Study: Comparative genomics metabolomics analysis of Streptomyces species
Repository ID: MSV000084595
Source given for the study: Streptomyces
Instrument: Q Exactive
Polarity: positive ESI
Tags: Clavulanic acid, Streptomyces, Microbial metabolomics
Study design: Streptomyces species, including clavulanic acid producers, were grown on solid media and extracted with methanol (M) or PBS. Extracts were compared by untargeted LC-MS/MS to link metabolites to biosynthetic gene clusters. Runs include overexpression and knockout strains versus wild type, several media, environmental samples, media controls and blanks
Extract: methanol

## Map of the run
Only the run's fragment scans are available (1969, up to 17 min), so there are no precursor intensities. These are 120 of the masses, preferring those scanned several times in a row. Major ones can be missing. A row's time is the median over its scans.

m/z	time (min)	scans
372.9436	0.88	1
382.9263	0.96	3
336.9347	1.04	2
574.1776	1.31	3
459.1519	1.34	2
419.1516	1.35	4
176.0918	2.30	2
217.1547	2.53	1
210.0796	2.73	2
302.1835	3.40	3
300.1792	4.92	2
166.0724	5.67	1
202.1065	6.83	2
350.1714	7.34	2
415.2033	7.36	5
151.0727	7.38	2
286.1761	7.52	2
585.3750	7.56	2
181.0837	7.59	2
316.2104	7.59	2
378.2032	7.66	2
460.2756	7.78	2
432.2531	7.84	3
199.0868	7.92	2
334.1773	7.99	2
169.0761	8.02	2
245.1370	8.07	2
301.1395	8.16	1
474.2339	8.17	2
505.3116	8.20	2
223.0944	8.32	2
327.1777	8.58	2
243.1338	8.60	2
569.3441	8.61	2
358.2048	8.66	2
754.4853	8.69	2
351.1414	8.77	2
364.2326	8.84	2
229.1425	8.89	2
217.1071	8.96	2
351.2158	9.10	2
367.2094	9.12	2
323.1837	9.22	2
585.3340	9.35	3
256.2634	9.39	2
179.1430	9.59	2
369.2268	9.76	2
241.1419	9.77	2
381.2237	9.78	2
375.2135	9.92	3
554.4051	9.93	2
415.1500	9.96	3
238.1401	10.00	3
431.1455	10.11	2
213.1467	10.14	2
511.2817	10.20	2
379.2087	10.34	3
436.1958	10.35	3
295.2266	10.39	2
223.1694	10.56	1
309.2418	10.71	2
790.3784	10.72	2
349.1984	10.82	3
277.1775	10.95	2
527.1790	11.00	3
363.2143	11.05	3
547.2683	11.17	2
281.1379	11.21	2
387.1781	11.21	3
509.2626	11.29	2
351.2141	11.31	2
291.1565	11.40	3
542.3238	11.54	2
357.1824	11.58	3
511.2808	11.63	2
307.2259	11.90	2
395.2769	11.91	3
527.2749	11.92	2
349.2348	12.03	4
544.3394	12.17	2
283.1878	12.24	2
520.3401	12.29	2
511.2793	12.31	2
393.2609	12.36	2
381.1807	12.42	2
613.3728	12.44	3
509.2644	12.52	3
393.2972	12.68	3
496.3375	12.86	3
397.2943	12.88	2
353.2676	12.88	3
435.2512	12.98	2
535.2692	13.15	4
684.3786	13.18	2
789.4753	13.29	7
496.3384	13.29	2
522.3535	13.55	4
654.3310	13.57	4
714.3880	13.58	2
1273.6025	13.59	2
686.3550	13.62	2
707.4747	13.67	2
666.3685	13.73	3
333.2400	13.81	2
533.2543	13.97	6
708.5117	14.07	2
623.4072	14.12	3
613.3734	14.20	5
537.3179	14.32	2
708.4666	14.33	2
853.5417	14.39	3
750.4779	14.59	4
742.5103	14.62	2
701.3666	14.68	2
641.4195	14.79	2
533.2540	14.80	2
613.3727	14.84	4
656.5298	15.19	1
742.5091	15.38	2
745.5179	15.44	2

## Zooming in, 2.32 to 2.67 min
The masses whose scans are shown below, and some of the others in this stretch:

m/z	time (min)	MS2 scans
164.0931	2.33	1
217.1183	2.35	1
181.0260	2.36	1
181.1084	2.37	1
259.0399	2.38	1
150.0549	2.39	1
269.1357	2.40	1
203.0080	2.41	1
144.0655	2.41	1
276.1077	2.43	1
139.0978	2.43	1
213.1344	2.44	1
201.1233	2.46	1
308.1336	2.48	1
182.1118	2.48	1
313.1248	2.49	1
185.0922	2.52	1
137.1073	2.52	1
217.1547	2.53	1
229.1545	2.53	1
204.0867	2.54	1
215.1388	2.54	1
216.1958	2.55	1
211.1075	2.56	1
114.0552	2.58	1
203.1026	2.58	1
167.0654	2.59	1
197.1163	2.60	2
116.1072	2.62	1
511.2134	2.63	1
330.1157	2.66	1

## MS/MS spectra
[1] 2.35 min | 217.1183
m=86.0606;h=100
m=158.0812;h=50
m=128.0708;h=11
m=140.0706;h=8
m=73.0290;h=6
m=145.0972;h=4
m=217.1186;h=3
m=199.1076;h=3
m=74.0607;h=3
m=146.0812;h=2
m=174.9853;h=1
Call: Likely formula C9H16N2O4 ([M+H]+, ion C9H17N2O4+).
Peak assignments:
  217.1186: precursor
  158.0812: C7H12NO3+ loss of C2H5NO
  140.0706: C7H10NO2+ loss of C2H7NO2
  128.0708: C6H10NO2+ loss of C3H7NO2
  86.0606: C4H8NO+
  73.0290: C3H5O2+

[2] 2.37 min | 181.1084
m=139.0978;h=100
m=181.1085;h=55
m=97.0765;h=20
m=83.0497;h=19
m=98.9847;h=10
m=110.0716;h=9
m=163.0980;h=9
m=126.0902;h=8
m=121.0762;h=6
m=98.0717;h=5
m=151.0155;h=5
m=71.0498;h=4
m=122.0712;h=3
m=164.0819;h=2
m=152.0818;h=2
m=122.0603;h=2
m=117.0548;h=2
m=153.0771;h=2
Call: Ion formula C8H13N4O+; adduct and structure open.
Peak assignments:
  181.1085: precursor
  163.0980: C8H11N4+ loss of H2O
  139.0978: C6H11N4+ loss of C2H2O
  121.0762: C7H9N2+ loss of CH4N2O
  110.0716: C5H8N3+ loss of C3H5NO
  98.0717: C4H8N3+ loss of C4H5NO
  97.0765: C5H9N2+ loss of C3H4N2O
  83.0497: C5H7O+ loss of C3H6N4
  71.0498: C4H7O+

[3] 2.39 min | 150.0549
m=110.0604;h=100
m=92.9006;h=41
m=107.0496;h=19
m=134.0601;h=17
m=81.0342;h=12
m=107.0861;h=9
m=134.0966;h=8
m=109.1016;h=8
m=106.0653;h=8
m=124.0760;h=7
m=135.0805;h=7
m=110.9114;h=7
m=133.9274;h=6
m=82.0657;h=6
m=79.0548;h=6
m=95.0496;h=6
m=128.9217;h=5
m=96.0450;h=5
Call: Ion formula C8H8NO2+; adduct and structure open.
Peak assignments:
  107.0496: C7H7O+ loss of HNCO
  106.0653: C7H8N+ loss of CO2
  96.0450: C5H6NO+ loss of C3H2O
  95.0496: C6H7O+ loss of C2HNO
  81.0342: C5H5O+ loss of C3H3NO
  79.0548: C6H7+ loss of C2HNO2

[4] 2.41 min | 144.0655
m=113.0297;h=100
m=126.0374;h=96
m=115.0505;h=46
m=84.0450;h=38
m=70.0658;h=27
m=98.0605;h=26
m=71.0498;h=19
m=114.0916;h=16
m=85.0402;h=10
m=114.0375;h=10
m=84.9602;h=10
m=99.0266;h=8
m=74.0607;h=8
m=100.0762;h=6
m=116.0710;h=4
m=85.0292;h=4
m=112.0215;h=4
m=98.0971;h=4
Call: Tentative composition C6H10NO3+. Possibly formed in the source.

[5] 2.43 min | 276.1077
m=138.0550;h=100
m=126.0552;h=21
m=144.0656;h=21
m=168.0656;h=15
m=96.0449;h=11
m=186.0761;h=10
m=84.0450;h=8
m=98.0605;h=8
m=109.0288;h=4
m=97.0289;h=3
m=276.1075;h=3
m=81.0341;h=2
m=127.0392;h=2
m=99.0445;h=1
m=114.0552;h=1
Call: Ion formula C11H18NO7+; adduct and structure open.
Peak assignments:
  276.1075: precursor
  186.0761: C8H12NO4+ loss of C3H6O3
  168.0656: C8H10NO3+
  144.0656: C6H10NO3+
  138.0550: C7H8NO2+
  126.0552: C6H8NO2+
  109.0288: C6H5O2+
  98.0605: C5H8NO+
  96.0449: C5H6NO+
  84.0450: C4H6NO+

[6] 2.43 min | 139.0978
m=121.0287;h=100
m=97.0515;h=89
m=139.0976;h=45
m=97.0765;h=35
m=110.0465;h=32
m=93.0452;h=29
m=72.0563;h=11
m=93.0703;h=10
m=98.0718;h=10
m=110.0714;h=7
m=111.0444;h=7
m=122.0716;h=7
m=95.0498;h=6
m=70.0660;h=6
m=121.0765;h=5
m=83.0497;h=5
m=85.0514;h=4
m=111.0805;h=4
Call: Likely formula C6H10N4 ([M+H]+, ion C6H11N4+).
Peak assignments:
  139.0976: precursor
  122.0716: C6H8N3+ loss of NH3
  110.0714: C5H8N3+ loss of CH3N
  98.0718: C4H8N3+ loss of C2H3N
  97.0765: C5H9N2+ loss of CH2N2
  93.0452: C5H5N2+ loss of CH6N2
  70.0660: C4H8N+ loss of C2H3N3

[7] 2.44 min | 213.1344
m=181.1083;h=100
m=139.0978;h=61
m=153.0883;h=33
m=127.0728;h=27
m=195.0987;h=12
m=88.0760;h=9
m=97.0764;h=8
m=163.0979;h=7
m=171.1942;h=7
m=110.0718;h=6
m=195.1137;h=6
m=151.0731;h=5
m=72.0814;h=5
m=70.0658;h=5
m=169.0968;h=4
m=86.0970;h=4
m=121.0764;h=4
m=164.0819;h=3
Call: Tentative composition C9H17N4O2+. Another ion of the same compound would help confirm this.
Peak assignments:
  181.1083: C8H13N4O+ loss of CH4O
  169.0968: C8H13N2O2+ loss of CH4N2
  163.0979: C8H11N4+
  139.0978: C6H11N4+ loss of C3H6O2
  110.0718: C5H8N3+
  97.0764: C5H9N2+
  88.0760: C4H10NO+
  72.0814: C4H10N+
  70.0658: C4H8N+

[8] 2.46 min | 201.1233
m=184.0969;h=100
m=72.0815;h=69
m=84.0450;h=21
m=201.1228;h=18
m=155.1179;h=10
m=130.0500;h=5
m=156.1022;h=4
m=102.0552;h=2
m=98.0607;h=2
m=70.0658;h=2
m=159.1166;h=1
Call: Likely formula C9H16N2O3 ([M+H]+, ion C9H17N2O3+). Likely class: Carboxylic acids and derivatives.
Peak assignments:
  201.1228: precursor
  184.0969: C9H14NO3+ loss of NH3
  156.1022: C8H14NO2+ loss of CH3NO
  155.1179: C8H15N2O+ loss of CH2O2
  130.0500: C5H8NO3+ loss of C4H9N
  84.0450: C4H6NO+
  72.0815: C4H10N+
Possible structures for C9H16N2O3 [M+H]+ (probability):
  19% 2-amino-5-oxo-5-pyrrolidin-1-ylpentanoic acid, NC(CCC(=O)N1CCCC1)C(=O)O (in silico)
  81% not listed

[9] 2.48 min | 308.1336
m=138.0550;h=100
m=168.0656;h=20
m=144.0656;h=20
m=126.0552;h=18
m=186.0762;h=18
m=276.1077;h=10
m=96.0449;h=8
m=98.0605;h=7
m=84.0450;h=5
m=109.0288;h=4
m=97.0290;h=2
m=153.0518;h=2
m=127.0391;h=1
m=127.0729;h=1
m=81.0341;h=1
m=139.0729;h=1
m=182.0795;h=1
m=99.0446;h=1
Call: Likely formula C12H21NO8 ([M+H]+, ion C12H22NO8+).
Peak assignments:
  276.1077: C11H18NO7+ loss of CH4O
  186.0762: C8H12NO4+
  168.0656: C8H10NO3+
  144.0656: C6H10NO3+
  138.0550: C7H8NO2+
  126.0552: C6H8NO2+
  98.0605: C5H8NO+
  96.0449: C5H6NO+
  84.0450: C4H6NO+
Possible structures for C12H21NO8 [M+H]+ (probability):
  47% COC1OC(CO)C(O)C(OC(C)C(=O)O)C1NC(C)=O
  53% not listed

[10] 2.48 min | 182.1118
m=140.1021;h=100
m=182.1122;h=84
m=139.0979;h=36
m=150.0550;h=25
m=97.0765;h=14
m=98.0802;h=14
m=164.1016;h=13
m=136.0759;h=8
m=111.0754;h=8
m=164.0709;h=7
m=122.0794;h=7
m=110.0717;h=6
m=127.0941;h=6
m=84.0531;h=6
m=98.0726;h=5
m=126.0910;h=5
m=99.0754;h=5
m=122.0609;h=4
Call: Ion formula C8H13N4O+; adduct and structure open. What was isolated is the M+1 isotope of that ion.

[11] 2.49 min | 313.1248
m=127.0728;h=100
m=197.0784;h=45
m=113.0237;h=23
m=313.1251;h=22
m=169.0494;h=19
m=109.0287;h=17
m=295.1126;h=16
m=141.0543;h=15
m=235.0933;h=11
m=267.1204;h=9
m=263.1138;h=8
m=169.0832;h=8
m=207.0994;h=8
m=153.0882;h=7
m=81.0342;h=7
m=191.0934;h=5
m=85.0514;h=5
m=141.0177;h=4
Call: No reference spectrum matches. Ranked ion formulas (unconfirmed): C13H22NaO7+, score 0.34. Small ions: 113.0237 C5H5O3+, 109.0287 C6H5O2+.

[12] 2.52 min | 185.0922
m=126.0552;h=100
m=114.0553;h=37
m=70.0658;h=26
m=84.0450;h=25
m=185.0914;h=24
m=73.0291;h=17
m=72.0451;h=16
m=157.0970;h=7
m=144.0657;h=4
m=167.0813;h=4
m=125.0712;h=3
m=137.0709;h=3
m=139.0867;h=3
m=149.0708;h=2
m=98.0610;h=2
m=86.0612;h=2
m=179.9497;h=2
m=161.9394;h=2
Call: Ion formula C8H13N2O3+; adduct and structure open.
Peak assignments:
  185.0914: precursor
  157.0970: C7H13N2O2+ loss of CO
  144.0657: C6H10NO3+ loss of C2H3N
  126.0552: C6H8NO2+ loss of C2H5NO
  114.0553: C5H8NO2+ loss of C3H5NO
  84.0450: C4H6NO+
  73.0291: C3H5O2+
  72.0451: C3H6NO+
  70.0658: C4H8N+

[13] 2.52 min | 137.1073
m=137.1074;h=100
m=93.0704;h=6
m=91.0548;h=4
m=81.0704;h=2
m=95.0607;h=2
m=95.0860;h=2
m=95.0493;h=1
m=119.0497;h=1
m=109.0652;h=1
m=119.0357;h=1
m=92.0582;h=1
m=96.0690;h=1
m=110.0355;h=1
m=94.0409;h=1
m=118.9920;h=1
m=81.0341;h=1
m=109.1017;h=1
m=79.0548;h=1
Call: Ion formula C8H13N2+; adduct and structure open.
Peak assignments:
  137.1074: precursor
  95.0860: C7H11+ loss of CH2N2
  95.0607: C5H7N2+ loss of C3H6
  93.0704: C7H9+ loss of CH4N2
  91.0548: C7H7+ loss of CH6N2
  81.0704: C6H9+ loss of C2H4N2
  79.0548: C6H7+ loss of C2H6N2

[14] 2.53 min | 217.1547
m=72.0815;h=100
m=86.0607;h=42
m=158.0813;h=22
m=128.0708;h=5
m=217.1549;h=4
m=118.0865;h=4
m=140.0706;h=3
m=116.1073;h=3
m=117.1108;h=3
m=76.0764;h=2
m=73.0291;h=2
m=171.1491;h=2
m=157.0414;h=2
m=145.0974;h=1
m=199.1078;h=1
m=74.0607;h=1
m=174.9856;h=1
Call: Likely formula C10H20N2O3 ([M+H]+, ion C10H21N2O3+).
Peak assignments:
  217.1549: precursor
  158.0813: C7H12NO3+ loss of C3H9N
  128.0708: C6H10NO2+ loss of C4H11NO
  86.0607: C4H8NO+
  72.0815: C4H10N+

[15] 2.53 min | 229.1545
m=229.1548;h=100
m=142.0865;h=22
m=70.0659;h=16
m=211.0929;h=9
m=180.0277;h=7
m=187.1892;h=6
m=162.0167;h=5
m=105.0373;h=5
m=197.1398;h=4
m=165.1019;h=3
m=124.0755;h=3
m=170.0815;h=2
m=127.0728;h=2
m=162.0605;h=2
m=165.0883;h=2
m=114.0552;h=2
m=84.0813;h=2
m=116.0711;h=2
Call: Tentative composition C11H21N2O3+.
Peak assignments:
  229.1548: precursor
  170.0815: C8H12NO3+ loss of C3H9N
  165.1019: C9H13N2O+
  142.0865: C7H12NO2+ loss of C4H9NO
  124.0755: C7H10NO+
  116.0711: C5H10NO2+
  114.0552: C5H8NO2+
  84.0813: C5H10N+
  70.0659: C4H8N+

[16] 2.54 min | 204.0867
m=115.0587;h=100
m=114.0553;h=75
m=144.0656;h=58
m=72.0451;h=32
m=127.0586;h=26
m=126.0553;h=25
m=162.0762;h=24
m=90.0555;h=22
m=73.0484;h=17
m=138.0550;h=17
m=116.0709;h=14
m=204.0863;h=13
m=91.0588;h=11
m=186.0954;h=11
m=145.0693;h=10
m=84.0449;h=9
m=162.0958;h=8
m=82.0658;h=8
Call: Ion formula C8H14NO5+; adduct and structure open.
Peak assignments:
  204.0863: precursor
  162.0762: C6H12NO4+ loss of C2H2O
  144.0656: C6H10NO3+ loss of C2H4O2
  138.0550: C7H8NO2+
  126.0553: C6H8NO2+ loss of C2H6O3
  116.0709: C5H10NO2+ loss of C3H4O3
  114.0553: C5H8NO2+ loss of C3H6O3
  90.0555: C3H8NO2+
  84.0449: C4H6NO+
  82.0658: C5H8N+
  72.0451: C3H6NO+

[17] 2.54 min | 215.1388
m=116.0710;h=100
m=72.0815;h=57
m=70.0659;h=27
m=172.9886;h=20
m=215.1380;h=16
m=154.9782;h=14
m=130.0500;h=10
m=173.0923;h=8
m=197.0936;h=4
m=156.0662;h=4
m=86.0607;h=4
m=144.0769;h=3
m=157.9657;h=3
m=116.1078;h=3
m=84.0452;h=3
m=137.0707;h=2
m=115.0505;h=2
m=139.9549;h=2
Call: Likely formula C10H18N2O3 ([M+H]+, ion C10H19N2O3+). Likely class: Carboxylic acids and derivatives.
Peak assignments:
  215.1380: precursor
  173.0923: C7H13N2O3+ loss of C3H6
  156.0662: C7H10NO3+ loss of C3H9N
  130.0500: C5H8NO3+ loss of C5H11N
  116.0710: C5H10NO2+ loss of C5H9NO
  72.0815: C4H10N+
  70.0659: C4H8N+

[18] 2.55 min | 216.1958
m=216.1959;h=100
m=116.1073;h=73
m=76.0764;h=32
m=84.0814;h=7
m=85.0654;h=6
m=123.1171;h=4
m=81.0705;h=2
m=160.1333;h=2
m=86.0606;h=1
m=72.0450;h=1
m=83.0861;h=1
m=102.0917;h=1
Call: Level 3: related to the [M+H]+ ion of 4-Hydroxy-1-(2-hydroxyethyl)-2,2,6,6-tetramethylpiperidine, CC1(C)CC(O)CC(C)(C)N1CCO, with +CH2 (+14.0157 Da). Likely C12H25NO2, observed as [M+H]+. Reads as one more CH2 (methylated form or homolog). The formula is firmer than the structure.
Peak assignments:
  216.1959: precursor
  123.1171: C9H15+
  116.1073: C6H14NO+
  102.0917: C5H12NO+
  85.0654: C5H9O+
  84.0814: C5H10N+
  83.0861: C6H11+
  81.0705: C6H9+
  76.0764: C3H10NO+

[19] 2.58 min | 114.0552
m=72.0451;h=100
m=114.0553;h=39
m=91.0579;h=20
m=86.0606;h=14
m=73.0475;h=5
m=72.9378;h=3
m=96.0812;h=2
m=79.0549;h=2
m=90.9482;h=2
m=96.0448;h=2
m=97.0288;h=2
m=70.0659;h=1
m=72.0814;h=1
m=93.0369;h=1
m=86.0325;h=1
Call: Likely formula C5H7NO2 ([M+H]+, ion C5H8NO2+).
Peak assignments:
  114.0553: precursor
  86.0606: C4H8NO+ loss of CO
  72.0451: C3H6NO+ loss of C2H2O

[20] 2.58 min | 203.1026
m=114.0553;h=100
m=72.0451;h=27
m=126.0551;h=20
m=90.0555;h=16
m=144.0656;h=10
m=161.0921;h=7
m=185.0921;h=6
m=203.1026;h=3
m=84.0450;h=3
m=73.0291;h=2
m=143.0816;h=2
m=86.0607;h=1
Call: Likely formula C8H14N2O4 ([M+H]+, ion C8H15N2O4+).
Peak assignments:
  203.1026: precursor
  185.0921: C8H13N2O3+ loss of H2O
  161.0921: C6H13N2O3+ loss of C2H2O
  144.0656: C6H10NO3+ loss of C2H5NO
  126.0551: C6H8NO2+ loss of C2H7NO2
  114.0553: C5H8NO2+ loss of C3H7NO2
  90.0555: C3H8NO2+
  72.0451: C3H6NO+
Possible structures for C8H14N2O4 [M+H]+ (probability):
  48% 3-(3-acetamidopropanoylamino)propanoic acid, CC(=O)NCCC(=O)NCCC(=O)O
  52% not listed

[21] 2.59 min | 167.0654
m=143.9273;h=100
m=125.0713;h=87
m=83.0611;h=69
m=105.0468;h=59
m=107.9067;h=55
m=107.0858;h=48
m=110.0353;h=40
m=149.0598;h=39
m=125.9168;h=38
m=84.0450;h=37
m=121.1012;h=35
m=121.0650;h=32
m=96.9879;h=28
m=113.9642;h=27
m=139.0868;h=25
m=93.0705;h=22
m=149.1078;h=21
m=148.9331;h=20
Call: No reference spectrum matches. No confident formula. Small ions: 107.0858 C8H11+, 93.0705 C7H9+.

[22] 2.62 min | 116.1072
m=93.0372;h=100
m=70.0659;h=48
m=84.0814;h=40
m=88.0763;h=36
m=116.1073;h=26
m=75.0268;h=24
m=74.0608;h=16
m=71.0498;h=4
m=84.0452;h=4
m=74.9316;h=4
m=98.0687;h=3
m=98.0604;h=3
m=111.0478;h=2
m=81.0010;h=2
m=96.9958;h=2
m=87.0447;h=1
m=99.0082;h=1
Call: Tentative composition C6H14NO+.
Peak assignments:
  116.1073: precursor
  88.0763: C4H10NO+ loss of C2H4
  84.0814: C5H10N+ loss of CH4O
  74.0608: C3H8NO+ loss of C3H6
  70.0659: C4H8N+ loss of C2H6O

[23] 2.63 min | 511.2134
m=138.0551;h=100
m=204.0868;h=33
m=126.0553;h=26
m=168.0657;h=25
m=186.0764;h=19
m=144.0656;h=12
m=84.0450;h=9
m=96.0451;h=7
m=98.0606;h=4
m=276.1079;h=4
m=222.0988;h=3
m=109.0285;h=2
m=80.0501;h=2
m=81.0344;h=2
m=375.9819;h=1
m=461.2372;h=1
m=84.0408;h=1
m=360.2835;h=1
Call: Ion formula C20H35N2O13+; adduct and structure open.
Peak assignments:
  204.0868: C8H14NO5+
  186.0764: C8H12NO4+
  168.0657: C8H10NO3+
  144.0656: C6H10NO3+
  138.0551: C7H8NO2+
  126.0553: C6H8NO2+
  96.0451: C5H6NO+
  84.0450: C4H6NO+

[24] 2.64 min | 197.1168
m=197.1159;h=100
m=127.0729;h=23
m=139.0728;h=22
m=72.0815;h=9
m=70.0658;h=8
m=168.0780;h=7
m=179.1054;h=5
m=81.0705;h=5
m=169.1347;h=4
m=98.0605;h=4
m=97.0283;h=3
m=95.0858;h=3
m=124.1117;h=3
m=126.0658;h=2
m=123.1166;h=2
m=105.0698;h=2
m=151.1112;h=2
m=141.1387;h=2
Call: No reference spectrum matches. No confident formula. Neutral losses: H2O to 179.1054. Small ions: 105.0698 C8H9+, 97.0283 C5H5O2+, 95.0858 C7H11+, 81.0705 C6H9+.

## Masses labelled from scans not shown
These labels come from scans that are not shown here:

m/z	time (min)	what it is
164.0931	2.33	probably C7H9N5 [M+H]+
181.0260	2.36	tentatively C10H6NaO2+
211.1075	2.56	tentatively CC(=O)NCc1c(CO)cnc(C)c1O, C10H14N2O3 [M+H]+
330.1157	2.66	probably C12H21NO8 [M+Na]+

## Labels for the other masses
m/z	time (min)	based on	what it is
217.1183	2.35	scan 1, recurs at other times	probably C9H16N2O4 [M+H]+ (perhaps background, or a peak's tail)
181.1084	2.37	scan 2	C8H13N4O+
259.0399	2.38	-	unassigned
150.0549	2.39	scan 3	C8H8NO2+
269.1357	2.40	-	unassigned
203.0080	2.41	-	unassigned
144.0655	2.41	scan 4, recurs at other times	tentatively C6H10NO3+ (perhaps background, or a peak's tail)
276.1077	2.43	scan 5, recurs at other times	C11H18NO7+ (perhaps background, or a peak's tail)
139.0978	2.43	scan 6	probably C6H10N4 [M+H]+
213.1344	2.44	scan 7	tentatively C9H17N4O2+
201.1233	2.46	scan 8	probably C9H16N2O3 [M+H]+
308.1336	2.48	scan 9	probably C12H21NO8 [M+H]+
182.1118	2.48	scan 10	perhaps an isotope peak of C8H13N4O+
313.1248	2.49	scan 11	unassigned
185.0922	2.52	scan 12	C8H13N2O3+
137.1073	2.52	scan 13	C8H13N2+
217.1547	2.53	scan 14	probably C10H20N2O3 [M+H]+
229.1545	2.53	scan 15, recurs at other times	tentatively C11H21N2O3+ (perhaps background, or a peak's tail)
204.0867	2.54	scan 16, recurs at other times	C8H14NO5+ (perhaps background, or a peak's tail)
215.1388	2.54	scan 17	probably C10H18N2O3 [M+H]+
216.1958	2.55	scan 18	probably C12H25NO2 [M+H]+
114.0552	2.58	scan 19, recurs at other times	probably C5H7NO2 [M+H]+ (perhaps background, or a peak's tail)
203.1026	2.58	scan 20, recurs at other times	probably C8H14N2O4 [M+H]+ (perhaps background, or a peak's tail)
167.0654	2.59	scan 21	unassigned
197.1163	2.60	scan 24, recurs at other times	unassigned (perhaps background, or a peak's tail)
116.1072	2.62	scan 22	tentatively C6H14NO+
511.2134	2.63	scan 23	C20H35N2O13+